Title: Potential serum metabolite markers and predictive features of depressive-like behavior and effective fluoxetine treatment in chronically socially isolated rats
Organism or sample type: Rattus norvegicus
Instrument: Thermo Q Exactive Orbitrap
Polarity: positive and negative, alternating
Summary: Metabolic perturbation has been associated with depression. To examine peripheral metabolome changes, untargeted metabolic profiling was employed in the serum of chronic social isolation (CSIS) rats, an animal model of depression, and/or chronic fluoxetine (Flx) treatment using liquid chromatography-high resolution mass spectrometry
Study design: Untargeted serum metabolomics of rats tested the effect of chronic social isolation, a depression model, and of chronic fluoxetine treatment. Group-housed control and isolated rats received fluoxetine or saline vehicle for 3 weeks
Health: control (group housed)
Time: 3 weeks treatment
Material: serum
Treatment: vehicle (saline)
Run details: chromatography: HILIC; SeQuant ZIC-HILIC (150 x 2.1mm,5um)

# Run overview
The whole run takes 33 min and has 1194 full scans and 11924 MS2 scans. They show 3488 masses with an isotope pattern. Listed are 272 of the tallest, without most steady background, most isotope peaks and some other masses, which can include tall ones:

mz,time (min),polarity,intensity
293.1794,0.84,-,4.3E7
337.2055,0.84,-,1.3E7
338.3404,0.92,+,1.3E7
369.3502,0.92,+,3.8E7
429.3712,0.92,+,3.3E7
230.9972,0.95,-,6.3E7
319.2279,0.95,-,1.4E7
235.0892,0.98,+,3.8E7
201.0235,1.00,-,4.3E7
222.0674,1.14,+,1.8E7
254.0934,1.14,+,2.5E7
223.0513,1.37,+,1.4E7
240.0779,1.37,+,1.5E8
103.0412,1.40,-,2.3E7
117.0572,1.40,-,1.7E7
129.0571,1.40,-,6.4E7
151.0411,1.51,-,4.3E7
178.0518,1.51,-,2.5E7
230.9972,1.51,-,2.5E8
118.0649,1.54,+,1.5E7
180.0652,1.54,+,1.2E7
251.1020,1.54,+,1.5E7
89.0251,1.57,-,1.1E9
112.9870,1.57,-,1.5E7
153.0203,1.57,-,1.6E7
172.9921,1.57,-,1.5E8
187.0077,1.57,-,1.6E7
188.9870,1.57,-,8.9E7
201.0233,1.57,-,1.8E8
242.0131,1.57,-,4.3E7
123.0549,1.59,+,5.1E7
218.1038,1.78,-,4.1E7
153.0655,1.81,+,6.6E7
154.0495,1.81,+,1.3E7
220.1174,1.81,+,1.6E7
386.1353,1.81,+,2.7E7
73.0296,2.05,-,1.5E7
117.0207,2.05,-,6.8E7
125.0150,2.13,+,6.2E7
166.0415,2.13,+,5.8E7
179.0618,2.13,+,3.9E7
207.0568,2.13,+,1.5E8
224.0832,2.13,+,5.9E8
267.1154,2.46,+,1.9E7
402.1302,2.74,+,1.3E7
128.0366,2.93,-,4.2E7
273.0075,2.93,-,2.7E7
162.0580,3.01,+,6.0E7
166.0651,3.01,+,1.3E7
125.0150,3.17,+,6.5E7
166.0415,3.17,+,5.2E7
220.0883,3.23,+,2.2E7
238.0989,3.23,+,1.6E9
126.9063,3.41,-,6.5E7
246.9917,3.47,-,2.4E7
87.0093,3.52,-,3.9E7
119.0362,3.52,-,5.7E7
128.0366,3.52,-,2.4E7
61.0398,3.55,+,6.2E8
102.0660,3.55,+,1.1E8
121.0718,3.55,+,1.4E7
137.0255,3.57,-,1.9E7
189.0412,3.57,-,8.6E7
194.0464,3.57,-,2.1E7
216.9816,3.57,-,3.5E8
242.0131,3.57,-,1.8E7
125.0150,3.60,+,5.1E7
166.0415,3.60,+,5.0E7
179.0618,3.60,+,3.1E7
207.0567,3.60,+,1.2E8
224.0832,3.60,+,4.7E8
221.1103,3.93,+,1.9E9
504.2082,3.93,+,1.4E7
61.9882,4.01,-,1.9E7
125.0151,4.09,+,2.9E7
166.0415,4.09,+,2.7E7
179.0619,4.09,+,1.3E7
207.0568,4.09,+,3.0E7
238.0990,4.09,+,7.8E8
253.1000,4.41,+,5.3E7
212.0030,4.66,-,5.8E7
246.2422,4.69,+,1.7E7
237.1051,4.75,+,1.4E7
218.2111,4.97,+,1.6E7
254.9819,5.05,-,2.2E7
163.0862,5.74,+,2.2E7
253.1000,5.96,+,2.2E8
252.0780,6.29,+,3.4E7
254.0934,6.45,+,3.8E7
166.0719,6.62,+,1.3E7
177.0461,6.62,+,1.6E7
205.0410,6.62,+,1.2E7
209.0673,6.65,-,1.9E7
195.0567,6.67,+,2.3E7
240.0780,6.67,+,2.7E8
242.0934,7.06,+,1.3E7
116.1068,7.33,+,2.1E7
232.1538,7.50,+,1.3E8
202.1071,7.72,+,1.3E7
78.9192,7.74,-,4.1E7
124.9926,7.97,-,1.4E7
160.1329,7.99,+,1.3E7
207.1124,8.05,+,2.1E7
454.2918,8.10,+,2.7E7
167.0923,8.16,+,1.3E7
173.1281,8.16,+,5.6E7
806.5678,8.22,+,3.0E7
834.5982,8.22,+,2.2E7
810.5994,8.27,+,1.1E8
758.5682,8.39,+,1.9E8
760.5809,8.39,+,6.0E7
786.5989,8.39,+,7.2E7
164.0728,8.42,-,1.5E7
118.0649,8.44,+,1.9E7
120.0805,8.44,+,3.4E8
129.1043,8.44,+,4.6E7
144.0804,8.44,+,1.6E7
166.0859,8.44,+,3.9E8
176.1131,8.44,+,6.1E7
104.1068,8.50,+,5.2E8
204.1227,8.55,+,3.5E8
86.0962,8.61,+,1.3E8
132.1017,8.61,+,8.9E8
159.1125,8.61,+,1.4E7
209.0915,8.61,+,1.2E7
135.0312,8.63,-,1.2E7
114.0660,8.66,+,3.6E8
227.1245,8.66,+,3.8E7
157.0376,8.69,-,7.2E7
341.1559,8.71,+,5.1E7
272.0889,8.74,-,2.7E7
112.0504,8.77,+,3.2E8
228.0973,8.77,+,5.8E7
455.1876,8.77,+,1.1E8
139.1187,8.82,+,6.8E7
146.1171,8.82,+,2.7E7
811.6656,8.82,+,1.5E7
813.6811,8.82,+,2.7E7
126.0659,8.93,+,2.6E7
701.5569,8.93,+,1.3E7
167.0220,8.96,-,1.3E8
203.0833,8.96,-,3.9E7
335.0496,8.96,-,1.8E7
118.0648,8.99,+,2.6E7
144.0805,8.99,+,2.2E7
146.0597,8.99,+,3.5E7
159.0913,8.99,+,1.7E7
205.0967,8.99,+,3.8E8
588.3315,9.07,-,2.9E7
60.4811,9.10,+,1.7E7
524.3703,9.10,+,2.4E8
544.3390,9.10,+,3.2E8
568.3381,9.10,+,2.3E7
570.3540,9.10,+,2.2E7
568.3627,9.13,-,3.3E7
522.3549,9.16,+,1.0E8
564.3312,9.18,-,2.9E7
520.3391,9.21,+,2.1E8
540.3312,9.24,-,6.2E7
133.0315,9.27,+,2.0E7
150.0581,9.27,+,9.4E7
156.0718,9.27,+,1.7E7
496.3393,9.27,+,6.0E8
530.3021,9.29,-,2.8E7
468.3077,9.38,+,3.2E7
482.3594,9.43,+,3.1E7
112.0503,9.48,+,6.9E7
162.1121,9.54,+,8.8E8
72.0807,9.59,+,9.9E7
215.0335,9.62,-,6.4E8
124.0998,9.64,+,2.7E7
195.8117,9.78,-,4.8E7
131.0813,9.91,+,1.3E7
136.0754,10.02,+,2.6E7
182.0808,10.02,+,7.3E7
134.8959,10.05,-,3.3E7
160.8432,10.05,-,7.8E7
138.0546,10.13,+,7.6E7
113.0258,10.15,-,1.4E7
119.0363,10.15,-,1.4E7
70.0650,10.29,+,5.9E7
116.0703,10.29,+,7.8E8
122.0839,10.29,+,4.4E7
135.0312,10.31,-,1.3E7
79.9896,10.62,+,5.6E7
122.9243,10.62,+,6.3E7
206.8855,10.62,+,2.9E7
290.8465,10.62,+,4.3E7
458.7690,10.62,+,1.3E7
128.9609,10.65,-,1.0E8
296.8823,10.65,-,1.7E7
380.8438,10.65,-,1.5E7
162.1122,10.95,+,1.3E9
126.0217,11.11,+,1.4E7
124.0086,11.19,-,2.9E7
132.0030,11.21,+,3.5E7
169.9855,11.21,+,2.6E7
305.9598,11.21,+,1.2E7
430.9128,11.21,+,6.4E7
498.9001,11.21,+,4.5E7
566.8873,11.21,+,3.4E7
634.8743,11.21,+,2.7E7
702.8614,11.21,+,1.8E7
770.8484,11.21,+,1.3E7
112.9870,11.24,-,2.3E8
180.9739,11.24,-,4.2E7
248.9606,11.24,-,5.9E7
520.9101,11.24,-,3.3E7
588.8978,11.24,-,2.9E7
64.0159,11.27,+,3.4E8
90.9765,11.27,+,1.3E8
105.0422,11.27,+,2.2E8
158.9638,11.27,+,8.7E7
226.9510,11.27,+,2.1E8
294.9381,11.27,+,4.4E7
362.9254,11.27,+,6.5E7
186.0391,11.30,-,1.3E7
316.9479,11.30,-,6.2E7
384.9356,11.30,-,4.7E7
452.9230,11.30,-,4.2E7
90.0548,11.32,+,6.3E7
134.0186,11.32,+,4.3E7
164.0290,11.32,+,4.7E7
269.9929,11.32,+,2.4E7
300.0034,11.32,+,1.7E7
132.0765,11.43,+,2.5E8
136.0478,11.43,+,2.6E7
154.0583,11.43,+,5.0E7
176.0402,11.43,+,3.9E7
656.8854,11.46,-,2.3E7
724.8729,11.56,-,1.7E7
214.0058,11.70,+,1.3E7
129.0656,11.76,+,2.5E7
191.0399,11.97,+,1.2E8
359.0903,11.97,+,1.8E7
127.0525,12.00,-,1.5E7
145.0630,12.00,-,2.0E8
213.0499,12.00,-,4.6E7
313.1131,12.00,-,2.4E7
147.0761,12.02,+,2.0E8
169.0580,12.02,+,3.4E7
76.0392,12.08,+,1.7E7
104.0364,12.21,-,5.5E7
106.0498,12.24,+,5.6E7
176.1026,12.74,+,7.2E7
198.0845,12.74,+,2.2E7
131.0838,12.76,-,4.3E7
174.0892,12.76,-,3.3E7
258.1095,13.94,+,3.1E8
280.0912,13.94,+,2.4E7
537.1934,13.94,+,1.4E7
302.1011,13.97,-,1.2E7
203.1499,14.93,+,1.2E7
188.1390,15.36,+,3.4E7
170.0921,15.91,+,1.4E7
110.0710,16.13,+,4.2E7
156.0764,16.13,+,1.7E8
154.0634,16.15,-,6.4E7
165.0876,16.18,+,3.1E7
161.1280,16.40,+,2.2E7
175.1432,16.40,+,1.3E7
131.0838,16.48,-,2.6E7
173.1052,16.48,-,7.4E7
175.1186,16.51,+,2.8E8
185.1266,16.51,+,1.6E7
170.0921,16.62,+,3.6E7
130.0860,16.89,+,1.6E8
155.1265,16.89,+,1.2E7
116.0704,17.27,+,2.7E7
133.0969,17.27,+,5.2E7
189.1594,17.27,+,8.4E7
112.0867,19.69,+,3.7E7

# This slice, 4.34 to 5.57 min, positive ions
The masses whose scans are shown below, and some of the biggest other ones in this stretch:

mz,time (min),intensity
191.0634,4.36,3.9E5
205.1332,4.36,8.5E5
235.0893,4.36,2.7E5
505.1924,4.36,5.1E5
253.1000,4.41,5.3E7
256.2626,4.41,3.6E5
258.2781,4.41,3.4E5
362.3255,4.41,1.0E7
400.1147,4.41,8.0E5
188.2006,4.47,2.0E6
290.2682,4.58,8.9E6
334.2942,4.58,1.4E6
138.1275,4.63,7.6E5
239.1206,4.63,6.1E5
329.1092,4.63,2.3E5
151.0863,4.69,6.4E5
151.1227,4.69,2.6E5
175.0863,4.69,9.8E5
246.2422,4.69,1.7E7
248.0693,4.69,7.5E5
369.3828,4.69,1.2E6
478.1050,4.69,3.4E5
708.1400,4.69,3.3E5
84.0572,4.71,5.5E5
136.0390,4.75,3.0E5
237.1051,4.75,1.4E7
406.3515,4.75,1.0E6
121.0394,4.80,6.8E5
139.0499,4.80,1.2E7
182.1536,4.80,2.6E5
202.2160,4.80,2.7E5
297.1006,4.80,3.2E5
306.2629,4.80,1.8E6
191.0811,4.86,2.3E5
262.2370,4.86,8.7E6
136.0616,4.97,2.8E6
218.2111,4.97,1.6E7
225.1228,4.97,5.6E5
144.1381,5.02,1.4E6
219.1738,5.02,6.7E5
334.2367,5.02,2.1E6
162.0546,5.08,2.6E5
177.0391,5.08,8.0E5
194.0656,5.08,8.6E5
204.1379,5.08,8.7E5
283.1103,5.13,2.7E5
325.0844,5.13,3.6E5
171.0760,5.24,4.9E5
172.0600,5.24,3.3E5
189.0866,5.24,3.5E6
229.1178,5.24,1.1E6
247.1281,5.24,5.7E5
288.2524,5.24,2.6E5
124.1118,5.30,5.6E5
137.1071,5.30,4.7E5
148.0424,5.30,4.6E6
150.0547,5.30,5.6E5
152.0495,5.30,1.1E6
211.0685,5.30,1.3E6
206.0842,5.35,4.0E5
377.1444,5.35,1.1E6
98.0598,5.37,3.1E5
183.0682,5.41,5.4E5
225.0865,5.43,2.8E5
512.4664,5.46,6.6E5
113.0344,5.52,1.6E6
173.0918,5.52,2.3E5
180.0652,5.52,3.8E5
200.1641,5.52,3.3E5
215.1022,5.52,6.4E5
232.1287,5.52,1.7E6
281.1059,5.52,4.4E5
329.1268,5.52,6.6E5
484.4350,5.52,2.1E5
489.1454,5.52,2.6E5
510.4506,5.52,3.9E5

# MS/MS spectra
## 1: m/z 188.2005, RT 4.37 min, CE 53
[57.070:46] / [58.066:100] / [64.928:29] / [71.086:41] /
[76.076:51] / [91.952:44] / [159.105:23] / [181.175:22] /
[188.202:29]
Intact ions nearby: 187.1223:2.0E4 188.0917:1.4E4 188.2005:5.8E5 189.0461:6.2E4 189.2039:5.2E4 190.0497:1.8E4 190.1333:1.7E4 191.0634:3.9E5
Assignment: C11H26NO+; most likely C11H25NO as [M+H]+. No structure assigned. Confidence 0.96. Likely class: Organonitrogen compounds.
Fragment ions:
  57.070 = C4H9+ (loss of C7H17NO)
  58.066 = C3H8N+ (loss of C8H18O)
  71.086 = C5H11+ (loss of C6H15NO)
  76.076 = C3H10NO+ (loss of C8H16)
  188.202 = precursor

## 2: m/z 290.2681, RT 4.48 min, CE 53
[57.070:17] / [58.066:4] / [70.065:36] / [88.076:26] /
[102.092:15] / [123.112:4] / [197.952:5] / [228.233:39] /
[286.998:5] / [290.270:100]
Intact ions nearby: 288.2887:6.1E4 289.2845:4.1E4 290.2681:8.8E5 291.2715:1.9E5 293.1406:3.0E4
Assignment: The ion is C16H36NO3+. Confidence 1.00. Likely class: Organonitrogen compounds.
Fragment ions:
  57.070 = C4H9+
  58.066 = C3H8N+
  70.065 = C4H8N+
  88.076 = C4H10NO+
  102.092 = C5H12NO+ (loss of C11H24O2)
  228.233 = C14H30NO+ (loss of C2H6O2)
  290.270 = precursor

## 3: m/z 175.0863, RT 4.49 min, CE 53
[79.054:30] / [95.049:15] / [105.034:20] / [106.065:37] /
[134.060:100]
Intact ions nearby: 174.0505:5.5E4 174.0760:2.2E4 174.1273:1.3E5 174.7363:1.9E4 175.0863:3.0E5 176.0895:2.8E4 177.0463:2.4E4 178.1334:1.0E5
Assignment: The ion is C10H11N2O+. Confidence 0.99.
Fragment ions:
  79.054 = C6H7+ (loss of C4H4N2O)
  95.049 = C6H7O+ (loss of C4H4N2)
  105.034 = C7H5O+ (loss of C3H6N2)
  106.065 = C7H8N+ (loss of C3H3NO)
  134.060 = C8H8NO+ (loss of C2H3N)

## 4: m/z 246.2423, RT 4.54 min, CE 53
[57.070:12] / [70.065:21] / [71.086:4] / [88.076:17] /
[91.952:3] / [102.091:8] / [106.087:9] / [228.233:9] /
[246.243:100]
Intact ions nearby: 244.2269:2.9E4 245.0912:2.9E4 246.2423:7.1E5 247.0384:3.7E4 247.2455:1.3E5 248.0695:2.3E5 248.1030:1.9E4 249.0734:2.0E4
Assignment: The ion is C14H32NO2+. Confidence 1.00.
Fragment ions:
  57.070 = C4H9+ (loss of C10H23NO2)
  71.086 = C5H11+ (loss of C9H21NO2)
  228.233 = C14H30NO+ (loss of H2O)
  246.243 = precursor

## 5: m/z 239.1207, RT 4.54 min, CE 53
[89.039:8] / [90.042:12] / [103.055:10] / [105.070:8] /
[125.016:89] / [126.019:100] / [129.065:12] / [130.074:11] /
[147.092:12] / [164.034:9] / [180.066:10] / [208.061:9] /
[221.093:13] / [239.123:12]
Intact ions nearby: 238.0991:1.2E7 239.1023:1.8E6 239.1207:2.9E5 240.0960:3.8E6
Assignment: Tentative composition C12H19N2OS+. Another ion of the same compound would help confirm this. Much of the strong signal is not assigned to this ion. The spectrum may be mixed.

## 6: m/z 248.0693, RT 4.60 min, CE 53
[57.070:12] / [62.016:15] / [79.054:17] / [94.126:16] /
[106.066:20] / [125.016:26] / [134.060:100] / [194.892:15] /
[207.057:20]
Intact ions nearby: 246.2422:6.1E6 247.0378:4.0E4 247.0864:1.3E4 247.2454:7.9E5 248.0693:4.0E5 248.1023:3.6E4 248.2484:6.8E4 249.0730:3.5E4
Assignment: Formula C8H13N3O4S ([M+H]+), rings plus double bonds: 4. No structure assigned.
Fragment ions:
  57.070 = C4H9+ (loss of C4H5N3O4S)
  79.054 = C6H7+ (loss of C2H7N3O4S)
  106.066 = C7H8N+ (loss of CH6N2O4S)
  134.060 = C8H8NO+

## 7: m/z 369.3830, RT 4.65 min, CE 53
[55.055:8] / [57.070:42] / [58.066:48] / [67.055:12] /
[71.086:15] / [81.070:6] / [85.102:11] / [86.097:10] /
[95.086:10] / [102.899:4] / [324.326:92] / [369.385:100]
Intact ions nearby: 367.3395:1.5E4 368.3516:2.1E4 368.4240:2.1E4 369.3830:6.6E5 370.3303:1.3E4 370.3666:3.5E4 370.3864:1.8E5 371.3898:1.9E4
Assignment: [M+H]+ of C23H48N2O; probably Stearamidopropyl dimethylamine, CCCCCCCCCCCCCCCCCC(=O)NCCCN(C)C or a near isomer. Confidence 0.71. Likely class: Fatty Acyls.
Fragment ions:
  55.055 = C4H7+
  57.070 = C4H9+
  58.066 = C3H8N+
  67.055 = C5H7+
  71.086 = C5H11+
  81.070 = C6H9+
  85.102 = C6H13+
  86.097 = C5H12N+
  95.086 = C7H11+
  324.326 = C21H42NO+ (loss of C2H7N)
  369.385 = precursor

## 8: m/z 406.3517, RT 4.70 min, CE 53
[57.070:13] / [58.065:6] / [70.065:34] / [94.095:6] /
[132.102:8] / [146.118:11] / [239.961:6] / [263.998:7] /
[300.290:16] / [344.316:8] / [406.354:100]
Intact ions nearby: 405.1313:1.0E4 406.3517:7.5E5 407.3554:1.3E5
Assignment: Tentative composition C22H48NO5+. Confidence 0.71.
Fragment ions:
  57.070 = C4H9+
  58.065 = C3H8N+
  70.065 = C4H8N+
  132.102 = C6H14NO2+
  146.118 = C7H16NO2+
  300.290 = C18H38NO2+ (loss of C4H10O3)
  344.316 = C20H42NO3+ (loss of C2H6O2)
  406.354 = precursor

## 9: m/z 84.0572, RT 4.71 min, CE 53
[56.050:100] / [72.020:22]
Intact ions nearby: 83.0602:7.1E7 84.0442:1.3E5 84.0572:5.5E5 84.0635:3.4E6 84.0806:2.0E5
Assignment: Tentative composition C3H6N3+. The spectrum may be mixed.

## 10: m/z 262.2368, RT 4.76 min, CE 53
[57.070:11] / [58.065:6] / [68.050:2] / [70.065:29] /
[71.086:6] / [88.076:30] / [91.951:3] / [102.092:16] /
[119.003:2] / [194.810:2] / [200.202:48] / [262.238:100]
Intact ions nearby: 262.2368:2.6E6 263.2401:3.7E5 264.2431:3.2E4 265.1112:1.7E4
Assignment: The ion is C14H32NO3+. Confidence 1.00. Likely class: Organonitrogen compounds.
Fragment ions:
  57.070 = C4H9+
  58.065 = C3H8N+
  68.050 = C4H6N+
  70.065 = C4H8N+
  71.086 = C5H11+ (loss of C9H21NO3)
  88.076 = C4H10NO+ (loss of C10H22O2)
  102.092 = C5H12NO+ (loss of C9H20O2)
  200.202 = C12H26NO+ (loss of C2H6O2)
  262.238 = precursor

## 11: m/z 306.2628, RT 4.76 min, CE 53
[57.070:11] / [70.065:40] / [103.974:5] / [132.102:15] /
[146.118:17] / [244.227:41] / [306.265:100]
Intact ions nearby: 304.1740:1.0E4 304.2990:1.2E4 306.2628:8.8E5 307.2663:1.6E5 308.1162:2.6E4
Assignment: C16H36NO4+; most likely C16H35NO4 as [M+H]+. No structure assigned. Confidence 0.96.
Structure candidates for C16H35NO4 [M+H]+, most likely first:
  2-[2-[2-(2-hydroxyethoxy)ethyl-octylamino]ethoxy]ethanol, CCCCCCCCN(CCOCCO)CCOCCO: 48%
  other: 52%
Fragment ions:
  57.070 = C4H9+
  70.065 = C4H8N+
  132.102 = C6H14NO2+ (loss of C10H22O2)
  146.118 = C7H16NO2+ (loss of C9H20O2)
  244.227 = C14H30NO2+ (loss of C2H6O2)
  306.265 = precursor

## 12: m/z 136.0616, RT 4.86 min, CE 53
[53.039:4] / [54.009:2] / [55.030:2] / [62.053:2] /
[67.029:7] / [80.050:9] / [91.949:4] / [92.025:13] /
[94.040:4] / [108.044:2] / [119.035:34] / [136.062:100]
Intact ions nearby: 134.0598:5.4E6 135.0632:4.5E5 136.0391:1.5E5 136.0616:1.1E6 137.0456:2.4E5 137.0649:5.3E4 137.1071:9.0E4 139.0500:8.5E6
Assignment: The ion is best explained as C5H6N5+.
Fragment ions:
  55.030 = C2H3N2+ (loss of C3H3N3)
  67.029 = C3H3N2+ (loss of C2H3N3)
  92.025 = C4H2N3+ (loss of CH4N2)
  94.040 = C4H4N3+ (loss of CH2N2)
  119.035 = C5H3N4+ (loss of NH3)
  136.062 = precursor

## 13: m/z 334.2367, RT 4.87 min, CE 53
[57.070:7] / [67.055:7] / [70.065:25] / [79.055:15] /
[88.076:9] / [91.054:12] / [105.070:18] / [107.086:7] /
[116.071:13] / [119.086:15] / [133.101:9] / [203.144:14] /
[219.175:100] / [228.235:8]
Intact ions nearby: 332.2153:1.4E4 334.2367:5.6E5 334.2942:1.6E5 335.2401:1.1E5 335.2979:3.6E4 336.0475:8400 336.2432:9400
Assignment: C20H32NO3+; most likely C20H31NO3 as [M+H]+. No structure assigned. Confidence 0.86.
Structure candidates for C20H31NO3 [M+H]+, most likely first:
  CC(C)(C)c1cc(CN2CCCC2C(=O)O)cc(C(C)(C)C)c1O (in silico): 19%
  other: 81%
Fragment ions:
  57.070 = C4H9+
  67.055 = C5H7+
  70.065 = C4H8N+
  79.055 = C6H7+
  88.076 = C4H10NO+
  91.054 = C7H7+
  105.070 = C8H9+
  107.086 = C8H11+
  116.071 = C5H10NO2+
  119.086 = C9H11+
  133.101 = C10H13+
  203.144 = C14H19O+ (loss of C6H13NO2)
  219.175 = C15H23O+ (loss of C5H9NO2)

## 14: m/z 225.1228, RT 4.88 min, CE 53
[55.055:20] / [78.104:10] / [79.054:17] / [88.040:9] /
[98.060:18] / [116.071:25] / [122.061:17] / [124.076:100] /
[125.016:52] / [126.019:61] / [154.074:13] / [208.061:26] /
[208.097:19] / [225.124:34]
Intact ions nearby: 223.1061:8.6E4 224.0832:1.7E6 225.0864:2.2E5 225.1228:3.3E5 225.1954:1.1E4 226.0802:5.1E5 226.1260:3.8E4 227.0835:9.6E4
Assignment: The ion is C11H17N2O3+. Confidence 0.99.
Fragment ions:
  55.055 = C4H7+ (loss of C7H10N2O3)
  79.054 = C6H7+ (loss of C5H10N2O3)
  88.040 = C3H6NO2+ (loss of C8H11NO)
  98.060 = C5H8NO+ (loss of C6H9NO2)
  116.071 = C5H10NO2+ (loss of C6H7NO)
  122.061 = C7H8NO+ (loss of C4H9NO2)
  124.076 = C7H10NO+ (loss of C4H7NO2)
  126.019 = C5H4NO3+ (loss of C6H13N)
  154.074 = C7H10N2O2+•
  208.097 = C11H14NO3+ (loss of NH3)
  225.124 = precursor

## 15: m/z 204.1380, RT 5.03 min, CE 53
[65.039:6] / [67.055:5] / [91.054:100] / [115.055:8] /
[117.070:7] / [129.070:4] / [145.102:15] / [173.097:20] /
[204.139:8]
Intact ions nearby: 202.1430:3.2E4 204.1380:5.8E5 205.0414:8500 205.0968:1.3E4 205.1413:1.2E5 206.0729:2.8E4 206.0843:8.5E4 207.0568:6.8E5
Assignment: The ion is C13H18NO+. Confidence 1.00.
Fragment ions:
  65.039 = C5H5+ (loss of C8H13NO)
  67.055 = C5H7+ (loss of C8H11NO)
  91.054 = C7H7+ (loss of C6H11NO)
  115.055 = C9H7+ (loss of C4H11NO)
  117.070 = C9H9+ (loss of C4H9NO)
  129.070 = C10H9+ (loss of C3H9NO)
  145.102 = C11H13+ (loss of C2H5NO)
  173.097 = C12H13O+ (loss of CH5N)
  204.139 = precursor

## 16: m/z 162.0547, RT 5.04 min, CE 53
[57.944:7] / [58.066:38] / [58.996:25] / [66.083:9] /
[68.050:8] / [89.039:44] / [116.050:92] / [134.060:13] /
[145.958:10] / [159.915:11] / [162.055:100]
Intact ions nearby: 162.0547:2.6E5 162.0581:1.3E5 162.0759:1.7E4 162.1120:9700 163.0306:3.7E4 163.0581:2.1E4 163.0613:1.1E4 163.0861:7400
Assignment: C9H8NO2+; most likely C9H7NO2 as [M+H]+. No structure assigned. Confidence 0.92.
Structure candidates for C9H7NO2 [M+H]+, most likely first:
  2,8-Quinolinediol, O=c1ccc2cccc(O)c2[nH]1: 16%
  2,4-Quinolinediol, Oc1cc(O)c2ccccc2n1: 6%
  3-hydroxy-1H-quinolin-2-one, O=c1[nH]c2ccccc2cc1O: 5%
  other: 73%
Fragment ions:
  89.039 = C7H5+ (loss of C2H3NO2)
  116.050 = C8H6N+ (loss of CH2O2)
  134.060 = C8H8NO+ (loss of CO)
  162.055 = precursor

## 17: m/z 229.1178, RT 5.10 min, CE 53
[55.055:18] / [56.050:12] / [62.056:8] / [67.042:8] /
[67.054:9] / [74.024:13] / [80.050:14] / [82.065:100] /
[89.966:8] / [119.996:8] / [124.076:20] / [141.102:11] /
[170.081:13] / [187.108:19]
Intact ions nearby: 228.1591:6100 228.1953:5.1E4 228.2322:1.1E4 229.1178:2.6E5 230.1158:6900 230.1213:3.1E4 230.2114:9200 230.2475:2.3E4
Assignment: The ion is C10H17N2O4+. Confidence 1.00. Likely class: Carboxylic acids and derivatives.
Fragment ions:
  55.055 = C4H7+ (loss of C6H10N2O4)
  56.050 = C3H6N+ (loss of C7H11NO4)
  67.054 = C5H7+ (loss of C5H10N2O4)
  74.024 = C2H4NO2+ (loss of C8H13NO2)
  80.050 = C5H6N+ (loss of C5H11NO4)
  82.065 = C5H8N+ (loss of C5H9NO4)
  124.076 = C7H10NO+ (loss of C3H7NO3)
  141.102 = C7H13N2O+ (loss of C3H4O3)
  170.081 = C8H12NO3+ (loss of C2H5NO)
  187.108 = C8H15N2O3+ (loss of C2H2O)

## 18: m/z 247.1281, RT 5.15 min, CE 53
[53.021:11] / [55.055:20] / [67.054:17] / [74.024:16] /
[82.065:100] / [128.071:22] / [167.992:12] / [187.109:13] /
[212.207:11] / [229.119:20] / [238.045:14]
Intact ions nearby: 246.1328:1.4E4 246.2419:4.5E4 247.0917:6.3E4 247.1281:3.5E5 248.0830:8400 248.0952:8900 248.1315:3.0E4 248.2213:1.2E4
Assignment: The ion is C10H19N2O5+. Confidence 0.99. Likely class: Carboxylic acids and derivatives.
Fragment ions:
  55.055 = C4H7+ (loss of C6H12N2O5)
  67.054 = C5H7+ (loss of C5H12N2O5)
  74.024 = C2H4NO2+ (loss of C8H15NO3)
  82.065 = C5H8N+ (loss of C5H11NO5)
  128.071 = C6H10NO2+ (loss of C4H9NO3)
  187.109 = C8H15N2O3+ (loss of C2H4O2)
  229.119 = C10H17N2O4+ (loss of H2O)

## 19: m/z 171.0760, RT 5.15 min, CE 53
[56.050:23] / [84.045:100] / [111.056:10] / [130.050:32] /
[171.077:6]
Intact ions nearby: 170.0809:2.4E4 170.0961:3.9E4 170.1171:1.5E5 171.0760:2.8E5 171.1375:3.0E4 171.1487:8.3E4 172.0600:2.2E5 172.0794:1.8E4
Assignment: The ion is C7H11N2O3+. Confidence 1.00.
Fragment ions:
  56.050 = C3H6N+ (loss of C4H5NO3)
  84.045 = C4H6NO+ (loss of C3H5NO2)
  111.056 = C5H7N2O+ (loss of C2H4O2)
  130.050 = C5H8NO3+ (loss of C2H3N)
  171.077 = precursor

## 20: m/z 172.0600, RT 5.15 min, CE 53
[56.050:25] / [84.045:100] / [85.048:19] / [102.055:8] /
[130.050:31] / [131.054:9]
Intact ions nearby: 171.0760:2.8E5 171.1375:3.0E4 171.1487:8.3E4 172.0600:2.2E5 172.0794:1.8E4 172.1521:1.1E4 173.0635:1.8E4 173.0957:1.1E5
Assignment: The ion is C7H10NO4+. Confidence 0.99.
Fragment ions:
  56.050 = C3H6N+ (loss of C4H4O4)
  84.045 = C4H6NO+ (loss of C3H4O3)
  102.055 = C4H8NO2+ (loss of C3H2O2)
  130.050 = C5H8NO3+ (loss of C2H2O)

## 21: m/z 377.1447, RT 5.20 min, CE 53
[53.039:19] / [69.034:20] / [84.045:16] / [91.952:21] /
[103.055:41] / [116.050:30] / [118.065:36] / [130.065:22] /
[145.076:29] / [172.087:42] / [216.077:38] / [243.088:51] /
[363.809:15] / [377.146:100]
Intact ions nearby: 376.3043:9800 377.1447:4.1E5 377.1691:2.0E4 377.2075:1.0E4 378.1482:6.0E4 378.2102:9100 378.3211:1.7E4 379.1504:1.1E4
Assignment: Likely Riboflavin, Cc1cc2nc3c(=O)[nH]c(=O)nc-3n(CC(O)C(O)C(O)CO)c2cc1C (C17H20N4O6, [M+H]+). Confidence 0.83. Likely class: Pteridines and derivatives.
Structure candidates for C17H20N4O6 [M+H]+, most likely first:
  Riboflavin, Cc1cc2nc3c(=O)[nH]c(=O)nc-3n(CC(O)C(O)C(O)CO)c2cc1C: 83%
  other: 17%
Fragment ions:
  53.039 = C4H5+
  69.034 = C4H5O+
  84.045 = C4H6NO+
  103.055 = C8H7+
  116.050 = C8H6N+
  118.065 = C8H8N+
  130.065 = C9H8N+
  145.076 = C9H9N2+
  172.087 = C10H10N3+
  216.077 = C11H10N3O2+ (loss of C6H11NO4)
  243.088 = C12H11N4O2+ (piece *n1c2nc(=O)[nH]c(=O)c-2nc2cc(C)c(C)cc21)
  377.146 = precursor

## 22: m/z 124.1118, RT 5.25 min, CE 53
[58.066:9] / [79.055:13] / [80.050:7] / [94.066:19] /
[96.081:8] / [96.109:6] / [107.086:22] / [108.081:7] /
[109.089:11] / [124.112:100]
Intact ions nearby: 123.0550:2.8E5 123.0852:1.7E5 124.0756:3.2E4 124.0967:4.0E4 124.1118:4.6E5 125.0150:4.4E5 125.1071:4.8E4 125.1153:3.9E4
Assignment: C8H14N+; most likely C8H13N as [M+H]+. No structure assigned. Confidence 0.70.
Fragment ions:
  58.066 = C3H8N+ (loss of C5H6)
  79.055 = C6H7+ (loss of C2H7N)
  80.050 = C5H6N+ (loss of C3H8)
  94.066 = C6H8N+ (loss of C2H6)
  96.081 = C6H10N+ (loss of C2H4)
  107.086 = C8H11+ (loss of NH3)
  108.081 = C7H10N+ (loss of CH4)
  124.112 = precursor

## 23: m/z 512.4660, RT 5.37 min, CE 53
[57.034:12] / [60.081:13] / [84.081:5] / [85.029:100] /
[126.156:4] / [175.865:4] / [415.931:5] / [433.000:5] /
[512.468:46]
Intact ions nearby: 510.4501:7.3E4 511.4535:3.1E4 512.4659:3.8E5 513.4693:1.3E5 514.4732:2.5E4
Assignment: The ion is C31H62NO4+. Confidence 1.00.
Fragment ions:
  57.034 = C3H5O+
  60.081 = C3H10N+
  84.081 = C5H10N+
  85.029 = C4H5O2+
  512.468 = precursor

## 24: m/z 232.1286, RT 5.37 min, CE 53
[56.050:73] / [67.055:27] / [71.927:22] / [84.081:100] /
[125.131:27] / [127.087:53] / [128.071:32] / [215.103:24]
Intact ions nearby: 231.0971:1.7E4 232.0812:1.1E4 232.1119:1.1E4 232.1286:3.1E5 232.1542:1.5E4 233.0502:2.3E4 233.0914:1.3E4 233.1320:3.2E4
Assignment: C9H18N3O4+; most likely C9H17N3O4 as [M+H]+. No structure assigned. Confidence 0.88. Likely class: Carboxylic acids and derivatives.
Structure candidates, most likely first:
  N-acetylhomocitrulline, CC(=O)NC(CCCCNC(N)=O)C(=O)O as [M+H]+: 35%
  N6-[(2-Propynyloxy)carbonyl]-lysine, C#COC(=O)NCCCCC(N)C(=O)O as [M+NH4]+: 3%
  other: 62%
Fragment ions:
  56.050 = C3H6N+ (loss of C6H12N2O4)
  67.055 = C5H7+ (loss of C4H11N3O4)
  84.081 = C5H10N+ (loss of C4H8N2O4)
  127.087 = C6H11N2O+ (loss of C3H7NO3)
  128.071 = C6H10NO2+ (loss of C3H8N2O2)
  215.103 = C9H15N2O4+ (loss of NH3)

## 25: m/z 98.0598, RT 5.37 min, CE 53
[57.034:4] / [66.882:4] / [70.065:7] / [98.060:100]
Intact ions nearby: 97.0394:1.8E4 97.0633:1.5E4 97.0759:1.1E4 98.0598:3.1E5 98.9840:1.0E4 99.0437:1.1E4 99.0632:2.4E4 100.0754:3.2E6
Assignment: The ion is C5H8NO+. Confidence 0.98.
Fragment ions:
  57.034 = C3H5O+ (loss of C2H3N)
  70.065 = C4H8N+ (loss of CO)
  98.060 = precursor

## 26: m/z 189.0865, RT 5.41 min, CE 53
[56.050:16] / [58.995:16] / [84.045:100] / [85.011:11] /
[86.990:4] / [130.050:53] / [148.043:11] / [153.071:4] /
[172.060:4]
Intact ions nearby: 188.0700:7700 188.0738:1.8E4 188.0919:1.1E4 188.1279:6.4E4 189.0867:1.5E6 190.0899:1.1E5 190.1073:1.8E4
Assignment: [M+H]+ of C7H12N2O4; a weak lead is Aceglutamide, CC(=O)NC(CCC(N)=O)C(=O)O or something close to it. Confidence 0.62.
Structure candidates for C7H12N2O4 [M+H]+, most likely first:
  Aceglutamide, CC(=O)NC(CCC(N)=O)C(=O)O: 49%
  other: 51%
Fragment ions:
  56.050 = C3H6N+ (loss of C4H7NO4)
  84.045 = C4H6NO+ (loss of C3H7NO3)
  130.050 = C5H8NO3+ (loss of C2H5NO)
  172.060 = C7H10NO4+ (loss of NH3)

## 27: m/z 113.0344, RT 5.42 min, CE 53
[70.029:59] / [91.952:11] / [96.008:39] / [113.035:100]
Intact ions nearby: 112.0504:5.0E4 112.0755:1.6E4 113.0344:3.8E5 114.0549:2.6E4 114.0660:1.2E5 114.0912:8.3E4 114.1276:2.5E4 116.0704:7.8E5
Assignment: C4H5N2O2+; most likely C4H4N2O2 as [M+H]+. No structure assigned. Confidence 0.99.
Structure candidates for C4H4N2O2 [M+H]+, most likely first:
  Uracil, O=c1cc[nH]c(=O)[nH]1: 25%
  4-iminooxazin-3-one, N=c1cco[nH]c1=O: 9%
  other: 66%
Fragment ions:
  70.029 = C3H4NO+ (loss of HNCO)
  96.008 = C4H2NO2+ (loss of NH3)
  113.035 = precursor

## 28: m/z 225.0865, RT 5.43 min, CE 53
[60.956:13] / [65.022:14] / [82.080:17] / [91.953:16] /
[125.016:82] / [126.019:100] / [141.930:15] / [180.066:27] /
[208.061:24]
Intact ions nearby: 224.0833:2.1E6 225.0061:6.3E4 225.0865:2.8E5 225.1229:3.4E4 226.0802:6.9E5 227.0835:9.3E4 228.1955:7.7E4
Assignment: Tentative composition C10H13N2O4+. Much of the strong signal is not assigned to this ion.

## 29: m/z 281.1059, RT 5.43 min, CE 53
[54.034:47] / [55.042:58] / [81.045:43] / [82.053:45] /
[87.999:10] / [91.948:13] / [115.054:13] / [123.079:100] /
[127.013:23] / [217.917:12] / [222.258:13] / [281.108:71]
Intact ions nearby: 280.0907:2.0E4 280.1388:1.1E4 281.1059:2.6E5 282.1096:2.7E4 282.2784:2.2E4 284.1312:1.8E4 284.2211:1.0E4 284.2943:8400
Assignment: Tentative composition C12H17N4O2S+. Confidence 0.73.
Fragment ions:
  54.034 = C3H4N+
  81.045 = C4H5N2+
  115.054 = C9H7+ (loss of C3H10N4O2S)
  123.079 = C6H9N3+•
  281.108 = precursor

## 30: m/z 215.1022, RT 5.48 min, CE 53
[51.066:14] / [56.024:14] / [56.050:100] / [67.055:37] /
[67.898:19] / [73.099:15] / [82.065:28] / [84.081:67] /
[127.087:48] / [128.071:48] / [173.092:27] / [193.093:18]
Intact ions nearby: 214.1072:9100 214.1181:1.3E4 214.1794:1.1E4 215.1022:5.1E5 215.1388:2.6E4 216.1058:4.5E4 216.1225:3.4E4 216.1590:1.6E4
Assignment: Comes out with scan 24, and together they fit one molecule, C9H17N3O4, as [M+H]+ there and [M+H-NH3]+ here. The ion is then C9H15N2O4+.
Fragment ions:
  56.050 = C3H6N+ (loss of C6H9NO4)
  67.055 = C5H7+ (loss of C4H8N2O4)
  82.065 = C5H8N+ (loss of C4H7NO4)
  84.081 = C5H10N+ (loss of C4H5NO4)
  127.087 = C6H11N2O+ (loss of C3H4O3)
  128.071 = C6H10NO2+ (loss of C3H5NO2)
  173.092 = C7H13N2O3+ (loss of C2H2O)

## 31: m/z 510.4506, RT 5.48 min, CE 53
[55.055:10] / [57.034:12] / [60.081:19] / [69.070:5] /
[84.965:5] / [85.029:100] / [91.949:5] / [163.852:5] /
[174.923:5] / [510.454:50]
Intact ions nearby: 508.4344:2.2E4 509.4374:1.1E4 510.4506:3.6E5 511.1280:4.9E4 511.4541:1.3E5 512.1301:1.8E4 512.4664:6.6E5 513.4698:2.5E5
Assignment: The ion is C31H60NO4+. Confidence 0.99. Likely class: Fatty Acyls.
Fragment ions:
  55.055 = C4H7+
  57.034 = C3H5O+
  60.081 = C3H10N+
  69.070 = C5H9+
  85.029 = C4H5O2+
  510.454 = precursor

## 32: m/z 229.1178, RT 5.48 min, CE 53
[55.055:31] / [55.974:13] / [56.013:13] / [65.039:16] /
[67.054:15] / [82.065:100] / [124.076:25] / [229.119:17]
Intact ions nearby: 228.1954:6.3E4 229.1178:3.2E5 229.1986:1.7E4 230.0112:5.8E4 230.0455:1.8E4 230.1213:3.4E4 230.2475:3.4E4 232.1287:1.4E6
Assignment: The ion is C10H17N2O4+. Confidence 1.00. Likely class: Carboxylic acids and derivatives.
Fragment ions:
  55.055 = C4H7+ (loss of C6H10N2O4)
  56.013 = C2H2NO+ (loss of C8H15NO3)
  65.039 = C5H5+ (loss of C5H12N2O4)
  67.054 = C5H7+ (loss of C5H10N2O4)
  82.065 = C5H8N+ (loss of C5H9NO4)
  124.076 = C7H10NO+ (loss of C3H7NO3)
  229.119 = precursor

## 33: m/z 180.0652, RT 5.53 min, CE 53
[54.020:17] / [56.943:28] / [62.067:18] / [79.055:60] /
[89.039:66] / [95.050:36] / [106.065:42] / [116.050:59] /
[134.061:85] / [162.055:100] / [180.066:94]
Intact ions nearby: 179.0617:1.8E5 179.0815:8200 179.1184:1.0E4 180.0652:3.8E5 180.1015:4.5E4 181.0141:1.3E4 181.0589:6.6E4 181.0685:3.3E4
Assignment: C9H10NO3+; most likely C9H9NO3 as [M+H]+. No structure assigned. Confidence 0.84.
Fragment ions:
  79.055 = C6H7+ (loss of C3H3NO3)
  89.039 = C7H5+ (loss of C2H5NO3)
  95.050 = C6H7O+ (loss of C3H3NO2)
  106.065 = C7H8N+ (loss of C2H2O3)
  116.050 = C8H6N+ (loss of CH2O2 + H2O)
  134.061 = C8H8NO+ (loss of CH2O2)
  162.055 = C9H8NO2+ (loss of H2O)
  180.066 = precursor

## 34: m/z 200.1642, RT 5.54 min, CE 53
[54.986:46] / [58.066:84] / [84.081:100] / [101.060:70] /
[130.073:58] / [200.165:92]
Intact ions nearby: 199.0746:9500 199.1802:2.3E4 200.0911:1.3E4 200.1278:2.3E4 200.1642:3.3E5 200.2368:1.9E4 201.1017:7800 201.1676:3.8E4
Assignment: The ion is C11H22NO2+. Confidence 0.91.
Fragment ions:
  58.066 = C3H8N+ (loss of C8H14O2)
  84.081 = C5H10N+ (loss of C6H12O2)
  101.060 = C5H9O2+ (loss of C6H13N)
  200.165 = precursor

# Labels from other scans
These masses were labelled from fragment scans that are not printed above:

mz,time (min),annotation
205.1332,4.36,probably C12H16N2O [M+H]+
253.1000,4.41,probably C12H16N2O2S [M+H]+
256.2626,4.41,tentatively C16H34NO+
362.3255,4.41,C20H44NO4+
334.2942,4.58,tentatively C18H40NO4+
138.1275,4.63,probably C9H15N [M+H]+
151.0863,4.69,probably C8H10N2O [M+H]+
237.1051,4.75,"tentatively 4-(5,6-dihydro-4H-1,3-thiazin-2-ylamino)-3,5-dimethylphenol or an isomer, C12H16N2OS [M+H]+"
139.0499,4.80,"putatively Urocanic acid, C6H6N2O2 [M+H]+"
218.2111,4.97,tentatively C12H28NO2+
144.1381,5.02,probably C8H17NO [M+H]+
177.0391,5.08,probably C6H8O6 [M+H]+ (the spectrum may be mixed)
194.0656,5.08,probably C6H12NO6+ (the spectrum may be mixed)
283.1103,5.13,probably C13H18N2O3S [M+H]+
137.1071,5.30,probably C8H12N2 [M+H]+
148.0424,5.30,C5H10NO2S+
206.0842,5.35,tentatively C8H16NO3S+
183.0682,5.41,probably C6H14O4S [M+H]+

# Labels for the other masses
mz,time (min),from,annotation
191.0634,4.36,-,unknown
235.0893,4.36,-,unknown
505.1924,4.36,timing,probably [2M+H]+ of the molecule that gives 253.1000 (C12H16N2O2S)
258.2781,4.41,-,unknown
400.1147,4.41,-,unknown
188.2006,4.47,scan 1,probably C11H25NO [M+H]+
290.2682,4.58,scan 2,C16H36NO3+
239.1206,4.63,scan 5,tentatively C12H19N2OS+ (the spectrum may be mixed)
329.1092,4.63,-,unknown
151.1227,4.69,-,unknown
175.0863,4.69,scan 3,C10H11N2O+
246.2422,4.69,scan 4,C14H32NO2+
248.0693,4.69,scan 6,probably C8H13N3O4S [M+H]+
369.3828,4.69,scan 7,"likely Stearamidopropyl dimethylamine or an isomer, C23H48N2O [M+H]+, usually a lab contaminant"
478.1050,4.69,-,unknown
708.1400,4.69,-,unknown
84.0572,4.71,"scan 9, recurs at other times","tentatively C3H6N3+ (the spectrum may be mixed) (perhaps background, or a peak's tail)"
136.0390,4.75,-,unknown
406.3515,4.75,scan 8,tentatively C22H48NO5+
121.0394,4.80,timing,probably [M+H-H2O]+ of the molecule that gives 139.0499 (putatively Urocanic acid)
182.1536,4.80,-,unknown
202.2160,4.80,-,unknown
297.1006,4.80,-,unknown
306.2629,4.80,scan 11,probably C16H35NO4 [M+H]+
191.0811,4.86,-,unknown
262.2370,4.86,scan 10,C14H32NO3+
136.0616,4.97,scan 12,C5H6N5+
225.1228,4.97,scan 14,C11H17N2O3+
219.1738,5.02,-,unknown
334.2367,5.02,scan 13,probably C20H31NO3 [M+H]+
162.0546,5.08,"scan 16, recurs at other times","probably C9H7NO2 [M+H]+ (perhaps background, or a peak's tail)"
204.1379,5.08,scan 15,C13H18NO+
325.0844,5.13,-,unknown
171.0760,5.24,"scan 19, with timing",probably [M+H-H2O]+ of the molecule that gives 189.0866 (tentatively Aceglutamide or an isomer)
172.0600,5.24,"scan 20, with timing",probably [M+H-NH3]+ of the molecule that gives 189.0866 (tentatively Aceglutamide or an isomer)
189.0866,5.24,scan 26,"tentatively Aceglutamide or an isomer, C7H12N2O4 [M+H]+"
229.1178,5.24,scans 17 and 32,C10H17N2O4+
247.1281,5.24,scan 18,C10H19N2O5+
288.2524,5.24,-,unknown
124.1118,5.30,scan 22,probably C8H13N [M+H]+
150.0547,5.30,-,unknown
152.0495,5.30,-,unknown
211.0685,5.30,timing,probably [M+Na]+ of the molecule that gives 189.0866 (tentatively Aceglutamide or an isomer)
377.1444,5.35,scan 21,"likely Riboflavin, C17H20N4O6 [M+H]+"
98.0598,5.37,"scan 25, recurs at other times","C5H8NO+ (perhaps background, or a peak's tail)"
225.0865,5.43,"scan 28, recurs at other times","tentatively C10H13N2O4+ (the spectrum may be mixed) (perhaps background, or a peak's tail)"
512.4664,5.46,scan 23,C31H62NO4+
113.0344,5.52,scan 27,probably C4H4N2O2 [M+H]+
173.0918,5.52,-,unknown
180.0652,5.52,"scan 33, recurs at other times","probably C9H9NO3 [M+H]+ (perhaps background, or a peak's tail)"
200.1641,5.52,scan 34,C11H22NO2+
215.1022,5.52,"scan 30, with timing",probably [M+H-NH3]+ of the molecule that gives 232.1287 (C9H17N3O4)
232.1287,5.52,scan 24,probably C9H17N3O4 [M+H]+
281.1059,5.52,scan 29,tentatively C12H17N4O2S+
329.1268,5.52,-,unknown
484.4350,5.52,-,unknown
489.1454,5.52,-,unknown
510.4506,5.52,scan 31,C31H60NO4+

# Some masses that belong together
- At 4.41 min, 2 masses probably come from one molecule, C12H16N2O2S: 253.1000 [M+H]+ and 505.1924 [2M+H]+.
- At 4.80 min, 2 masses probably come from one molecule, putatively Urocanic acid (C6H6N2O2): 139.0499 [M+H]+ and 121.0394 [M+H-H2O]+.
- At 5.24 min, 4 masses probably come from one molecule, tentatively Aceglutamide or an isomer (C7H12N2O4): 189.0866 [M+H]+, 211.0685 [M+Na]+, 171.0760 [M+H-H2O]+ and 172.0600 [M+H-NH3]+.
- At 5.52 min, 2 masses probably come from one molecule, C9H17N3O4: 232.1287 [M+H]+ and 215.1022 [M+H-NH3]+.